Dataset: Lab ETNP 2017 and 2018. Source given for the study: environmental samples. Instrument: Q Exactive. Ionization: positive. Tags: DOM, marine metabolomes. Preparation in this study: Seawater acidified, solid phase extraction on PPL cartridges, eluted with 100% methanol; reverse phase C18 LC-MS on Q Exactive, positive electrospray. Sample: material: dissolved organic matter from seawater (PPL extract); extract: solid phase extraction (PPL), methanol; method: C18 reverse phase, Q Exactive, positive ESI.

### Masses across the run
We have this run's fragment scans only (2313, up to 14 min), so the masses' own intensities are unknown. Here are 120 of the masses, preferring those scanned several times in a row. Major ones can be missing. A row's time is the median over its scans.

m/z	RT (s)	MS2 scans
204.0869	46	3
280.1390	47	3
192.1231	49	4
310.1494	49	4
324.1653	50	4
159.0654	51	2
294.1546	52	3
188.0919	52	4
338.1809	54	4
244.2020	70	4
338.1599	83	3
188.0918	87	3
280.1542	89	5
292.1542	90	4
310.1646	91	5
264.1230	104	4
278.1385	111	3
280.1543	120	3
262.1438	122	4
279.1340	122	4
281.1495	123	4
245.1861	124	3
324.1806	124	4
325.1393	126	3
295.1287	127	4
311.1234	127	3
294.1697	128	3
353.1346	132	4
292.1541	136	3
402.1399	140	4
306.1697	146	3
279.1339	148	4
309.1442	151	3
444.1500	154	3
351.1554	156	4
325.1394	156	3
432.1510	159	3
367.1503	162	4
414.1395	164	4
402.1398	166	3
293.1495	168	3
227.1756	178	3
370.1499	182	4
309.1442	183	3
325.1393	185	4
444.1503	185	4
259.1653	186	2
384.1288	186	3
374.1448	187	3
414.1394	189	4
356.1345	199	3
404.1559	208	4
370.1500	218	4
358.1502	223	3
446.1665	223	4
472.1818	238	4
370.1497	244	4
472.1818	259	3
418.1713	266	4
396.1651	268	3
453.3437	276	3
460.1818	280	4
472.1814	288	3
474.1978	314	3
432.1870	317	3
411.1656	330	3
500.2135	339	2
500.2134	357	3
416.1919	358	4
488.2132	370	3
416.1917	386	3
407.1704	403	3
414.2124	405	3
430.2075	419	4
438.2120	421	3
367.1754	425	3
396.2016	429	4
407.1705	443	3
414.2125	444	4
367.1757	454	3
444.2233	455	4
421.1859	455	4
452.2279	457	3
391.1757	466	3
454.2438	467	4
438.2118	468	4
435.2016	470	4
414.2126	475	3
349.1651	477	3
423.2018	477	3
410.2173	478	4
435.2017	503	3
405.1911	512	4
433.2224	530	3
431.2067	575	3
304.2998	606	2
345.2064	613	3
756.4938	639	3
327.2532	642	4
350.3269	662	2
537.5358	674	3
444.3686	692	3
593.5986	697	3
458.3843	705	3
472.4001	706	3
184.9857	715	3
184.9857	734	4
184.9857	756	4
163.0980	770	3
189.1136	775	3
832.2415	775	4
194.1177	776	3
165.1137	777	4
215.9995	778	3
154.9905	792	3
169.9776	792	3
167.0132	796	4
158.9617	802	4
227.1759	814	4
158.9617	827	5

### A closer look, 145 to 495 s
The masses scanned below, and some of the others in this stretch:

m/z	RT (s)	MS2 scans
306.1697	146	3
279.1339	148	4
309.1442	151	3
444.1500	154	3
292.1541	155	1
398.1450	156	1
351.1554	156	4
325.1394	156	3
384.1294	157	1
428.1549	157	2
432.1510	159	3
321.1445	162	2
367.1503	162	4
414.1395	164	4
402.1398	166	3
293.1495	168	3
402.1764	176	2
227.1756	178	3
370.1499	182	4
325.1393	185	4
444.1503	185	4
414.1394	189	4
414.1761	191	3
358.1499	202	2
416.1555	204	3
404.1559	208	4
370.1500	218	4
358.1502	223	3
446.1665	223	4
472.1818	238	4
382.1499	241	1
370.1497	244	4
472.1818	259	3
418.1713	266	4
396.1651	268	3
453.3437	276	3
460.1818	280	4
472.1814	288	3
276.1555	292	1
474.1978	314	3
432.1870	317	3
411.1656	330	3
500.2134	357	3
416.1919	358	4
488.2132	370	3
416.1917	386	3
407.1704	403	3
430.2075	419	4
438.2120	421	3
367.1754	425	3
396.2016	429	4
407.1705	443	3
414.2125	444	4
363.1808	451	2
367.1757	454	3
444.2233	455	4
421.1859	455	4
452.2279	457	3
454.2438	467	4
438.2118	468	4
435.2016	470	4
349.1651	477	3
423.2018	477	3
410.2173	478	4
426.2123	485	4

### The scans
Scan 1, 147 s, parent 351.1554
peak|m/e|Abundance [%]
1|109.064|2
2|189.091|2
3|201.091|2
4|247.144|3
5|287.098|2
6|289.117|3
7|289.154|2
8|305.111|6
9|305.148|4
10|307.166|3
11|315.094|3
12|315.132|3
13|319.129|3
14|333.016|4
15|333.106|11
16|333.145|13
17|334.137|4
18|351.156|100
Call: Tentative composition C17H23N2O6+.

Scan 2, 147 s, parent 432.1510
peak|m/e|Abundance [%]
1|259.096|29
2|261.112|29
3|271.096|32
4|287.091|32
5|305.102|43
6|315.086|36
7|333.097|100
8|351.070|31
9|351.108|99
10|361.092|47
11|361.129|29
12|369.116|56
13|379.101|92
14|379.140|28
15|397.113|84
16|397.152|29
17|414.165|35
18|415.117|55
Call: Ion C18H26NO11+, likely [M+NH4]+ of C18H22O11; structure open. (p = 0.88).
Assigned peaks:
  m/z 259.096 C15H15O4+
  m/z 261.112 C15H17O4+ (C3H9NO7 lost)
  m/z 271.096 C16H15O4+
  m/z 287.091 C16H15O5+
  m/z 305.102 C16H17O6+
  m/z 315.086 C17H15O6+
  m/z 333.097 C17H17O7+
  m/z 351.070 C16H15O9+
  m/z 351.108 C17H19O8+
  m/z 361.092 C18H17O8+
  m/z 379.101 C18H19O9+ (2 H2O + NH3 lost)
  m/z 397.113 C18H21O10+ (H2O + NH3 lost)

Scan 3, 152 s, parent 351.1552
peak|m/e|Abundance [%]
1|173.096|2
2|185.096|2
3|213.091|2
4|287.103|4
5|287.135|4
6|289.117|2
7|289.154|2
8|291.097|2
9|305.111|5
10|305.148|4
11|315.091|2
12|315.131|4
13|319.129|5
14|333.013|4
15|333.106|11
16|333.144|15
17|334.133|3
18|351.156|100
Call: Tentative composition C17H23N2O6+. (p = 0.75).
Assigned peaks:
  m/z 173.096 C12H13O+ (C5H10N2O5 lost)
  m/z 185.096 C13H13O+ (C4H10N2O5 lost)
  m/z 213.091 C14H13O2+ (C3H10N2O4 lost)
  m/z 287.103 C15H15N2O4+
  m/z 289.117 C15H17N2O4+ (C2H6O2 lost)
  m/z 289.154 C16H21N2O3+ (CH2O3 lost)
  m/z 291.097 C14H15N2O5+ (C3H8O lost)
  m/z 319.129 C16H19N2O5+ (CH4O lost)
  m/z 333.144 C17H21N2O5+ (H2O lost)
  m/z 351.156 C17H23N2O6+ (precursor)

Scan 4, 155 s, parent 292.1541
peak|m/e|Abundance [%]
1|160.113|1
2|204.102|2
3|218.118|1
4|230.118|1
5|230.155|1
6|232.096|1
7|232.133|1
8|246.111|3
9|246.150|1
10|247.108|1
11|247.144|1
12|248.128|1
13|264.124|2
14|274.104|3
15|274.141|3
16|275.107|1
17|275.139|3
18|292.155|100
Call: Tentative composition C16H22NO4+.

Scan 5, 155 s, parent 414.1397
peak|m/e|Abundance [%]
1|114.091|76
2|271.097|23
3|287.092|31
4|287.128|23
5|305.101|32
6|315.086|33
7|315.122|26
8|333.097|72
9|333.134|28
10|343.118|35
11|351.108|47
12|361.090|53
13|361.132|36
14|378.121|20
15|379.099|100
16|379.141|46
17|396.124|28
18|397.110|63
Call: The ion is C18H24NO10+.

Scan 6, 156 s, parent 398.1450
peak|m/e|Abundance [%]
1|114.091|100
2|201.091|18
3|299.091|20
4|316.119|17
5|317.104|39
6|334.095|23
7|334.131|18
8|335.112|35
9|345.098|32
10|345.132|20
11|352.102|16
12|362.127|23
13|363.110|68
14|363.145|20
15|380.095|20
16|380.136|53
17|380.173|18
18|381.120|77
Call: Tentative composition C18H24NO9+. Another ion of the same compound would help confirm this.

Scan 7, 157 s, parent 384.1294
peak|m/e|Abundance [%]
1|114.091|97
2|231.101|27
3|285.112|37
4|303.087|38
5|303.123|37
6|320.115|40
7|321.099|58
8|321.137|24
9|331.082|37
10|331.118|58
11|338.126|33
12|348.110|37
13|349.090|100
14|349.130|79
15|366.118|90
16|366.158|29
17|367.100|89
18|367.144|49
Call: Tentative composition C17H22NO9+.

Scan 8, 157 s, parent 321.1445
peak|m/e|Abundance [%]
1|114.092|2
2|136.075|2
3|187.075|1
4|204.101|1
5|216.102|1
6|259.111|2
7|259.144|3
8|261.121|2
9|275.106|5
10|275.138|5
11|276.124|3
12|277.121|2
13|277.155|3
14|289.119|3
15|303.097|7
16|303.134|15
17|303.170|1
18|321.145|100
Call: The ion is C16H21N2O5+. A better scan would help confirm this. (p = 0.96).
Assigned peaks:
  m/z 114.092 C6H12NO+
  m/z 187.075 C12H11O2+ (C4H10N2O3 lost)
  m/z 204.101 C12H14NO2+ (C4H7NO3 lost)
  m/z 216.102 C13H14NO2+ (C3H7NO3 lost)
  m/z 259.144 C15H19N2O2+ (CH2O3 lost)
  m/z 275.138 C15H19N2O3+ (CH2O2 lost)
  m/z 276.124 C15H18NO4+ (CH3NO lost)
  m/z 277.155 C15H21N2O3+ (CO2 lost)
  m/z 289.119 C15H17N2O4+ (CH4O lost)
  m/z 303.134 C16H19N2O4+ (H2O lost)
  m/z 321.145 C16H21N2O5+ (precursor)

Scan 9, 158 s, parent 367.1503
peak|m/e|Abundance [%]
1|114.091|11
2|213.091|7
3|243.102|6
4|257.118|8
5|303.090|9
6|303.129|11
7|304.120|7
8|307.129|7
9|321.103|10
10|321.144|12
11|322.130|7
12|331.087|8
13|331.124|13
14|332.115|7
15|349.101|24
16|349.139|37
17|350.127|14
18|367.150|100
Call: Tentative composition C17H23N2O7+. Another ion of the same compound would help confirm this. (p = 0.64).
Assigned peaks:
  m/z 114.091 C6H12NO+
  m/z 213.091 C14H13O2+ (C3H10N2O5 lost)
  m/z 243.102 C15H15O3+ (C2H8N2O4 lost)
  m/z 257.118 C16H17O3+ (CH6N2O4 lost)
  m/z 307.129 C15H19N2O5+ (C2H4O2 lost)
  m/z 321.144 C16H21N2O5+ (CH2O2 lost)
  m/z 322.130 C16H20NO6+ (CH3NO lost)
  m/z 349.139 C17H21N2O6+ (H2O lost)
  m/z 367.150 C17H23N2O7+ (precursor)

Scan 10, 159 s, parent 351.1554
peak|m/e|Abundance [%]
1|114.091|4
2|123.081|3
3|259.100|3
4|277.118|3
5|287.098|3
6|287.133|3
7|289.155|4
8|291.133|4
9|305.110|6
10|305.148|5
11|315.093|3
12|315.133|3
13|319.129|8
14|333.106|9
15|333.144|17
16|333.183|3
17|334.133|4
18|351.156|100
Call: Tentative composition C17H23N2O6+. (p = 0.75).
Assigned peaks:
  m/z 114.091 C6H12NO+
  m/z 123.081 C8H11O+
  m/z 277.118 C14H17N2O4+ (C3H6O2 lost)
  m/z 289.155 C16H21N2O3+ (CH2O3 lost)
  m/z 291.133 C15H19N2O4+ (C2H4O2 lost)
  m/z 315.133 C17H19N2O4+ (2 H2O lost)
  m/z 319.129 C16H19N2O5+ (CH4O lost)
  m/z 333.144 C17H21N2O5+ (H2O lost)
  m/z 351.156 C17H23N2O6+ (precursor)

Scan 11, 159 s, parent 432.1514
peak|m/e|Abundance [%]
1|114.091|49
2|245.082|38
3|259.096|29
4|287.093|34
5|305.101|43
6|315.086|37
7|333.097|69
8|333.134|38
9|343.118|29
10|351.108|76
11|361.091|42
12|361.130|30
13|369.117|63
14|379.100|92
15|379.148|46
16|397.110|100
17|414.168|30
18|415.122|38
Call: The ion is C18H26NO11+. (p = 0.95).
Assigned peaks:
  m/z 259.096 C15H15O4+
  m/z 287.093 C16H15O5+
  m/z 305.101 C16H17O6+
  m/z 315.086 C17H15O6+
  m/z 333.097 C17H17O7+
  m/z 351.108 C17H19O8+
  m/z 361.091 C18H17O8+
  m/z 369.117 C17H21O9+ (CH5NO2 lost)
  m/z 379.148 C15H25NO10+•
  m/z 415.122 C18H23O11+ (NH3 lost)

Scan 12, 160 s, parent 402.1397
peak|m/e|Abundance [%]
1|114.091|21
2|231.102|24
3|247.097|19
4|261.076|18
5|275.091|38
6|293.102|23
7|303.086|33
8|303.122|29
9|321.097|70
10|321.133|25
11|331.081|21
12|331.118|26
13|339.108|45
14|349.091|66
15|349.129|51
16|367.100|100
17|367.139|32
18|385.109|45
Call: The ion is C17H24NO10+. (p = 0.99).
Assigned peaks:
  m/z 231.102 C14H15O3+ (C3H9NO7 lost)
  m/z 247.097 C14H15O4+ (C3H9NO6 lost)
  m/z 261.076 C14H13O5+
  m/z 275.091 C15H15O5+
  m/z 293.102 C15H17O6+ (C2H7NO4 lost)
  m/z 303.086 C16H15O6+
  m/z 321.097 C16H17O7+
  m/z 331.081 C17H15O7+
  m/z 339.108 C16H19O8+ (CH5NO2 lost)
  m/z 349.091 C17H17O8+ (2 H2O + NH3 lost)

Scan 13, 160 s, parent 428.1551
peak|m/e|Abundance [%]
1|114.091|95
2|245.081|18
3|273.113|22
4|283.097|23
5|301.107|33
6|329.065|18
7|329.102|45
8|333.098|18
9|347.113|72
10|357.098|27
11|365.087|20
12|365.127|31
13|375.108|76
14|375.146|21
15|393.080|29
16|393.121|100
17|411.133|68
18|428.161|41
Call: The ion is C19H26NO10+. (p = 0.99).
Assigned peaks:
  m/z 245.081 C14H13O4+ (C5H13NO6 lost)
  m/z 273.113 C16H17O4+ (C3H9NO6 lost)
  m/z 283.097 C17H15O4+
  m/z 301.107 C17H17O5+
  m/z 329.065 C17H13O7+
  m/z 329.102 C18H17O6+
  m/z 333.098 C17H17O7+
  m/z 347.113 C18H19O7+
  m/z 357.098 C19H17O7+
  m/z 365.087 C17H17O9+
  m/z 375.108 C19H19O8+ (2 H2O + NH3 lost)

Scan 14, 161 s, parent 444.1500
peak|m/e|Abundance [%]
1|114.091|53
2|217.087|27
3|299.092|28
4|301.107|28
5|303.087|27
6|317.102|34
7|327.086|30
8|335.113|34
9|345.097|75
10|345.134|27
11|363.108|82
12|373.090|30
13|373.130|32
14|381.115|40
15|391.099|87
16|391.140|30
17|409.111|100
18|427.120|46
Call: The ion is C19H26NO11+. (p = 1.00).
Assigned peaks:
  m/z 217.087 C13H13O3+
  m/z 299.092 C17H15O5+
  m/z 301.107 C17H17O5+
  m/z 303.087 C16H15O6+
  m/z 317.102 C17H17O6+
  m/z 327.086 C18H15O6+
  m/z 335.113 C17H19O7+ (C2H7NO4 lost)
  m/z 345.097 C18H17O7+
  m/z 363.108 C18H19O8+
  m/z 373.090 C19H17O8+

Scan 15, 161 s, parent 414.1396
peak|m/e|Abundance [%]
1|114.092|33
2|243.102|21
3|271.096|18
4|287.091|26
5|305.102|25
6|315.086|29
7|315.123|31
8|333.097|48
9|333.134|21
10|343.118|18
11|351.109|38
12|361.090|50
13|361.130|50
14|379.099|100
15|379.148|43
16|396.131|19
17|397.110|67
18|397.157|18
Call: The ion is C18H24NO10+. (p = 0.96).
Assigned peaks:
  m/z 243.102 C15H15O3+ (C3H9NO7 lost)
  m/z 271.096 C16H15O4+
  m/z 287.091 C16H15O5+
  m/z 305.102 C16H17O6+ (C2H7NO4 lost)
  m/z 315.086 C17H15O6+
  m/z 333.097 C17H17O7+
  m/z 361.090 C18H17O8+ (2 H2O + NH3 lost)
  m/z 396.131 C18H22NO9+ (H2O lost)

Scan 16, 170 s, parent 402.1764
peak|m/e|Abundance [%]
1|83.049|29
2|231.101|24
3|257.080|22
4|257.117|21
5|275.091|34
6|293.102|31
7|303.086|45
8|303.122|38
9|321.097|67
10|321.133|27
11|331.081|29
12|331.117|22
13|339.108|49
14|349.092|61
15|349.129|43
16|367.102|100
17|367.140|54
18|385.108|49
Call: Ion C18H28NO9+, likely [M+NH4]+ of C18H24O9; structure open. (p = 0.97).
Assigned peaks:
  m/z 83.049 C5H7O+
  m/z 257.080 C15H13O4+
  m/z 257.117 C16H17O3+
  m/z 275.091 C15H15O5+
  m/z 293.102 C15H17O6+
  m/z 303.086 C16H15O6+
  m/z 303.122 C17H19O5+
  m/z 321.097 C16H17O7+
  m/z 321.133 C17H21O6+
  m/z 331.117 C18H19O6+
  m/z 339.108 C16H19O8+
  m/z 349.129 C18H21O7+ (2 H2O + NH3 lost)
  m/z 367.140 C18H23O8+ (H2O + NH3 lost)

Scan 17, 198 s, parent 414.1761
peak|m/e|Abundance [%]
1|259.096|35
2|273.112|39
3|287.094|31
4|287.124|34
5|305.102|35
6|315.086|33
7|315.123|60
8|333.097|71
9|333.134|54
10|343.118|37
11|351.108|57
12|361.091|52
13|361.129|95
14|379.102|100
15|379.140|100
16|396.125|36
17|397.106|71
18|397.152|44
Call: Ion C19H28NO9+, likely [M+NH4]+ of C19H24O9; structure open. (p = 0.97).
Assigned peaks:
  m/z 273.112 C16H17O4+
  m/z 305.102 C16H17O6+
  m/z 315.086 C17H15O6+
  m/z 315.123 C18H19O5+
  m/z 333.097 C17H17O7+
  m/z 333.134 C18H21O6+
  m/z 343.118 C19H19O6+
  m/z 351.108 C17H19O8+
  m/z 361.129 C19H21O7+ (2 H2O + NH3 lost)
  m/z 379.140 C19H23O8+ (H2O + NH3 lost)

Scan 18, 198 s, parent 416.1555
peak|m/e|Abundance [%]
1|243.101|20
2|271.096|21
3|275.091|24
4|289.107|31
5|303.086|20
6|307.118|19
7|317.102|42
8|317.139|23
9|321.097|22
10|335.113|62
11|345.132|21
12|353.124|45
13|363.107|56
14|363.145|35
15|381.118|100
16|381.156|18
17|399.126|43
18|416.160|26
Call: Ion C18H26NO10+, likely [M+NH4]+ of C18H22O10; structure open. (p = 0.97).
Assigned peaks:
  m/z 243.101 C15H15O3+
  m/z 271.096 C16H15O4+
  m/z 275.091 C15H15O5+
  m/z 289.107 C16H17O5+
  m/z 303.086 C16H15O6+
  m/z 307.118 C16H19O6+ (C2H7NO4 lost)
  m/z 317.102 C17H17O6+
  m/z 321.097 C16H17O7+
  m/z 335.113 C17H19O7+
  m/z 353.124 C17H21O8+ (CH5NO2 lost)
  m/z 363.107 C18H19O8+ (2 H2O + NH3 lost)
  m/z 381.118 C18H21O9+ (H2O + NH3 lost)
  m/z 416.160 C18H26NO10+ (precursor)

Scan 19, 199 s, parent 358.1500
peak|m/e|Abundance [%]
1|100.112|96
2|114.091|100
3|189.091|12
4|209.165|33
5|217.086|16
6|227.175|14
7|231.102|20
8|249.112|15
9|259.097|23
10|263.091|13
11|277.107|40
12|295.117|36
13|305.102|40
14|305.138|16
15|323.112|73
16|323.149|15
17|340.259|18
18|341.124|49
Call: The ion is C16H24NO8+. (p = 0.98).
Assigned peaks:
  m/z 189.091 C12H13O2+ (C4H11NO6 lost)
  m/z 217.086 C13H13O3+
  m/z 231.102 C14H15O3+
  m/z 249.112 C14H17O4+ (C2H7NO4 lost)
  m/z 259.097 C15H15O4+
  m/z 263.091 C14H15O5+
  m/z 277.107 C15H17O5+
  m/z 295.117 C15H19O6+ (CH5NO2 lost)
  m/z 305.102 C16H17O6+ (2 H2O + NH3 lost)
  m/z 323.112 C16H19O7+ (H2O + NH3 lost)
  m/z 341.124 C16H21O8+ (NH3 lost)

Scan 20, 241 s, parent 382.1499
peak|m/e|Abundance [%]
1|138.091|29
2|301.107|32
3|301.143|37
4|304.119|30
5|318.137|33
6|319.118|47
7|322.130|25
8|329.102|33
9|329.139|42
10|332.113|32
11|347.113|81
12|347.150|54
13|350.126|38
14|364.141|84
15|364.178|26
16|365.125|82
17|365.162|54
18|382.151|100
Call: The ion is C18H24NO8+. (p = 1.00).
Assigned peaks:
  m/z 301.107 C17H17O5+
  m/z 304.119 C16H18NO5+ (C2H6O3 lost)
  m/z 319.118 C17H19O6+ (CH5NO2 lost)
  m/z 322.130 C16H20NO6+ (C2H4O2 lost)
  m/z 329.102 C18H17O6+ (2 H2O + NH3 lost)
  m/z 332.113 C17H18NO6+
  m/z 347.113 C18H19O7+ (H2O + NH3 lost)
  m/z 364.141 C18H22NO7+ (H2O lost)
  m/z 382.151 C18H24NO8+ (precursor)

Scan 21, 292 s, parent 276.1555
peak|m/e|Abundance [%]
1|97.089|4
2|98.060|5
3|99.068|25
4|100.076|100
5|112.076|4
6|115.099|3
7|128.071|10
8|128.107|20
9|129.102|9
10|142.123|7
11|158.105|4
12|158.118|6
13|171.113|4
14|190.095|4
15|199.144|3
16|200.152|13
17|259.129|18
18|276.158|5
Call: Ion C11H22N3O5+, likely [M+H]+ of C11H21N3O5; structure open. (p = 0.93).
Assigned peaks:
  m/z 98.060 C5H8NO+ (C6H14N2O4 lost)
  m/z 100.076 C5H10NO+ (C6H12N2O4 lost)
  m/z 128.071 C6H10NO2+ (C5H12N2O3 lost)
  m/z 128.107 C7H14NO+ (C4H8N2O4 lost)
  m/z 129.102 C6H13N2O+ (C5H9NO4 lost)
  m/z 142.123 C8H16NO+ (C3H6N2O4 lost)
  m/z 158.118 C8H16NO2+ (C3H6N2O3 lost)
  m/z 171.113 C8H15N2O2+ (C3H7NO3 lost)
  m/z 259.129 C11H19N2O5+ (NH3 lost)
  m/z 276.158 C11H22N3O5+ (precursor)

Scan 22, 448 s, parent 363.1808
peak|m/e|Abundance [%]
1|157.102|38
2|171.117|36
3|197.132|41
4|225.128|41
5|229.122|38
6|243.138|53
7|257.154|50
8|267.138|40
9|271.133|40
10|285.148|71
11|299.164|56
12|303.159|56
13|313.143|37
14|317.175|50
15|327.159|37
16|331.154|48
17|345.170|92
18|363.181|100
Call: The ion is C20H27O6+. (p = 1.00).
Assigned peaks:
  m/z 157.102 C12H13+
  m/z 171.117 C13H15+ (C7H12O6 lost)
  m/z 197.132 C15H17+ (C5H10O6 lost)
  m/z 225.128 C16H17O+ (C4H10O5 lost)
  m/z 229.122 C15H17O2+ (C5H10O4 lost)
  m/z 243.138 C16H19O2+ (C4H8O4 lost)
  m/z 257.154 C17H21O2+ (C3H6O4 lost)
  m/z 267.138 C18H19O2+
  m/z 271.133 C17H19O3+ (C3H8O3 lost)
  m/z 285.148 C18H21O3+ (C2H6O3 lost)
  m/z 299.164 C19H23O3+ (CH2O2 + H2O lost)
  m/z 303.159 C18H23O4+ (C2H4O2 lost)
  m/z 313.143 C19H21O4+
  m/z 317.175 C19H25O4+ (CH2O2 lost)
  m/z 327.159 C20H23O4+ (2 H2O lost)
  m/z 331.154 C19H23O5+ (CH4O lost)
  m/z 345.170 C20H25O5+ (H2O lost)
  m/z 363.181 C20H27O6+ (precursor)

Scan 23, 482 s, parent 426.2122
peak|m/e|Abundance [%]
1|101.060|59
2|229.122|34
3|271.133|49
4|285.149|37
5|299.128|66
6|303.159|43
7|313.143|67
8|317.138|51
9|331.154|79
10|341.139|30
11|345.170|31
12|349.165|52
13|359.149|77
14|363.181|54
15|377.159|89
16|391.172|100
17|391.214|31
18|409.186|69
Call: Ion C21H32NO8+, likely [M+NH4]+ of C21H28O8; structure open. (p = 0.93).
Assigned peaks:
  m/z 101.060 C5H9O2+
  m/z 229.122 C15H17O2+ (C6H15NO6 lost)
  m/z 285.149 C18H21O3+
  m/z 299.128 C18H19O4+
  m/z 303.159 C18H23O4+ (C3H9NO4 lost)
  m/z 313.143 C19H21O4+
  m/z 317.138 C18H21O5+
  m/z 331.154 C19H23O5+
  m/z 341.139 C20H21O5+
  m/z 345.170 C20H25O5+
  m/z 349.165 C19H25O6+ (C2H7NO2 lost)
  m/z 359.149 C20H23O6+
  m/z 363.181 C20H27O6+ (CH5NO2 lost)
  m/z 377.159 C20H25O7+
  m/z 409.186 C21H29O8+ (NH3 lost)

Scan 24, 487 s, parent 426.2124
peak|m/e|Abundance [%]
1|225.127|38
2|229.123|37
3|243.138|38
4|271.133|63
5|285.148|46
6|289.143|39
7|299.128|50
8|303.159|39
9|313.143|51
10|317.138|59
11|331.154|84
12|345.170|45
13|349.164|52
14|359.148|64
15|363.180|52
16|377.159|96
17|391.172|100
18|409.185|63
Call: Ion C21H32NO8+, likely [M+NH4]+ of C21H28O8; structure open. (p = 0.93).
Assigned peaks:
  m/z 225.127 C16H17O+
  m/z 229.123 C15H17O2+ (C6H15NO6 lost)
  m/z 243.138 C16H19O2+ (C5H13NO6 lost)
  m/z 285.148 C18H21O3+
  m/z 289.143 C17H21O4+ (C4H11NO4 lost)
  m/z 299.128 C18H19O4+
  m/z 303.159 C18H23O4+ (C3H9NO4 lost)
  m/z 313.143 C19H21O4+
  m/z 317.138 C18H21O5+
  m/z 331.154 C19H23O5+
  m/z 345.170 C20H25O5+
  m/z 349.164 C19H25O6+ (C2H7NO2 lost)
  m/z 359.148 C20H23O6+
  m/z 363.180 C20H27O6+ (CH5NO2 lost)
  m/z 377.159 C20H25O7+
  m/z 409.185 C21H29O8+ (NH3 lost)

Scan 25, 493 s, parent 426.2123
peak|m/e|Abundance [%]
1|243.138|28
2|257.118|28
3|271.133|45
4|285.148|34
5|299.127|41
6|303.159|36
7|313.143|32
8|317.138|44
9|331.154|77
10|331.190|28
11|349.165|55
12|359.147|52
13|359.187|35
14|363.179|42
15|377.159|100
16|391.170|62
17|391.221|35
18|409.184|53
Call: Ion C21H32NO8+, likely [M+NH4]+ of C21H28O8; structure open. (p = 0.89).
Assigned peaks:
  m/z 243.138 C16H19O2+ (C5H13NO6 lost)
  m/z 285.148 C18H21O3+
  m/z 299.127 C18H19O4+
  m/z 303.159 C18H23O4+ (C3H9NO4 lost)
  m/z 313.143 C19H21O4+
  m/z 317.138 C18H21O5+
  m/z 331.154 C19H23O5+
  m/z 331.190 C20H27O4+ (CH5NO4 lost)
  m/z 349.165 C19H25O6+ (C2H7NO2 lost)
  m/z 363.179 C20H27O6+ (CH5NO2 lost)
  m/z 377.159 C20H25O7+
  m/z 409.184 C21H29O8+ (NH3 lost)

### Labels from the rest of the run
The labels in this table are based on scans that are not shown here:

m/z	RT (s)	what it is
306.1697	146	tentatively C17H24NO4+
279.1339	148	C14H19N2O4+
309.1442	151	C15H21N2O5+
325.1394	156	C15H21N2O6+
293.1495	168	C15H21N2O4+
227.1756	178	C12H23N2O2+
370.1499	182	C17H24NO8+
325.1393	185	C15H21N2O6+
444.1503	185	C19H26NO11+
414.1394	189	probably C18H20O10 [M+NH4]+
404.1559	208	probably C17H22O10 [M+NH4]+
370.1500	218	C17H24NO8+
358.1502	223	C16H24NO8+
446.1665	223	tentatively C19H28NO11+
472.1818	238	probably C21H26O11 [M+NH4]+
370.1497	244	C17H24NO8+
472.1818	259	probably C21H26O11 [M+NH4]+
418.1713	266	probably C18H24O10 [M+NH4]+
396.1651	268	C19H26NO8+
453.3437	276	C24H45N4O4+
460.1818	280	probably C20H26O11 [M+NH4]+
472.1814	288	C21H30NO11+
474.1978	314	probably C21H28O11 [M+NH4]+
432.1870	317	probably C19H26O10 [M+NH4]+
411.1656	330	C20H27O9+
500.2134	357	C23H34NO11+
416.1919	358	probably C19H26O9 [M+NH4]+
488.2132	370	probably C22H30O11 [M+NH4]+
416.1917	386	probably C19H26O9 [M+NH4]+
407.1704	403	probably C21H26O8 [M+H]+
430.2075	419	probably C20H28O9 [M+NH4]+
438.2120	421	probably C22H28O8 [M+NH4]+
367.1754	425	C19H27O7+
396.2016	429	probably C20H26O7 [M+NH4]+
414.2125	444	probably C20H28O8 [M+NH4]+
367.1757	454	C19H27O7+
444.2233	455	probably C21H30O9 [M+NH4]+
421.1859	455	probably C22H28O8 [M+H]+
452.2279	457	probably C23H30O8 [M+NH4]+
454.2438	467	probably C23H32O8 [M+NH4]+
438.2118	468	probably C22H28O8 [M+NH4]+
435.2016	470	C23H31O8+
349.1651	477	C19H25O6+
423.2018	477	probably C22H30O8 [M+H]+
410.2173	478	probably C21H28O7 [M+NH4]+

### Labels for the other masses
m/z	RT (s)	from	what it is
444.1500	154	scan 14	C19H26NO11+
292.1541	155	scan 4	tentatively C16H22NO4+
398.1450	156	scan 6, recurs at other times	tentatively C18H24NO9+ (perhaps background, or a peak's tail)
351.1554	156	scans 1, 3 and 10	tentatively C17H23N2O6+
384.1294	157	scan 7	tentatively C17H22NO9+
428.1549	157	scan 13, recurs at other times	C19H26NO10+ (perhaps background, or a peak's tail)
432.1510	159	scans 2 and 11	probably C18H22O11 [M+NH4]+
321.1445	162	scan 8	probably C16H21N2O5+
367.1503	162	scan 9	tentatively C17H23N2O7+
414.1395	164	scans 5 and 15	probably C18H24NO10+
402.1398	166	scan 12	C17H24NO10+
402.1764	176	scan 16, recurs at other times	probably C18H24O9 [M+NH4]+ (perhaps background, or a peak's tail)
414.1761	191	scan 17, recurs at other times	probably C19H24O9 [M+NH4]+ (perhaps background, or a peak's tail)
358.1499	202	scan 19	C16H24NO8+
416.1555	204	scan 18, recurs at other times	probably C18H22O10 [M+NH4]+ (perhaps background, or a peak's tail)
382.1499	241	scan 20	C18H24NO8+
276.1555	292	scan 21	probably C11H21N3O5 [M+H]+
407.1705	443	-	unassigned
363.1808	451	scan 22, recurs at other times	C20H27O6+ (perhaps background, or a peak's tail)
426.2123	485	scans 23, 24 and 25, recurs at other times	probably C21H28O8 [M+NH4]+ (perhaps background, or a peak's tail)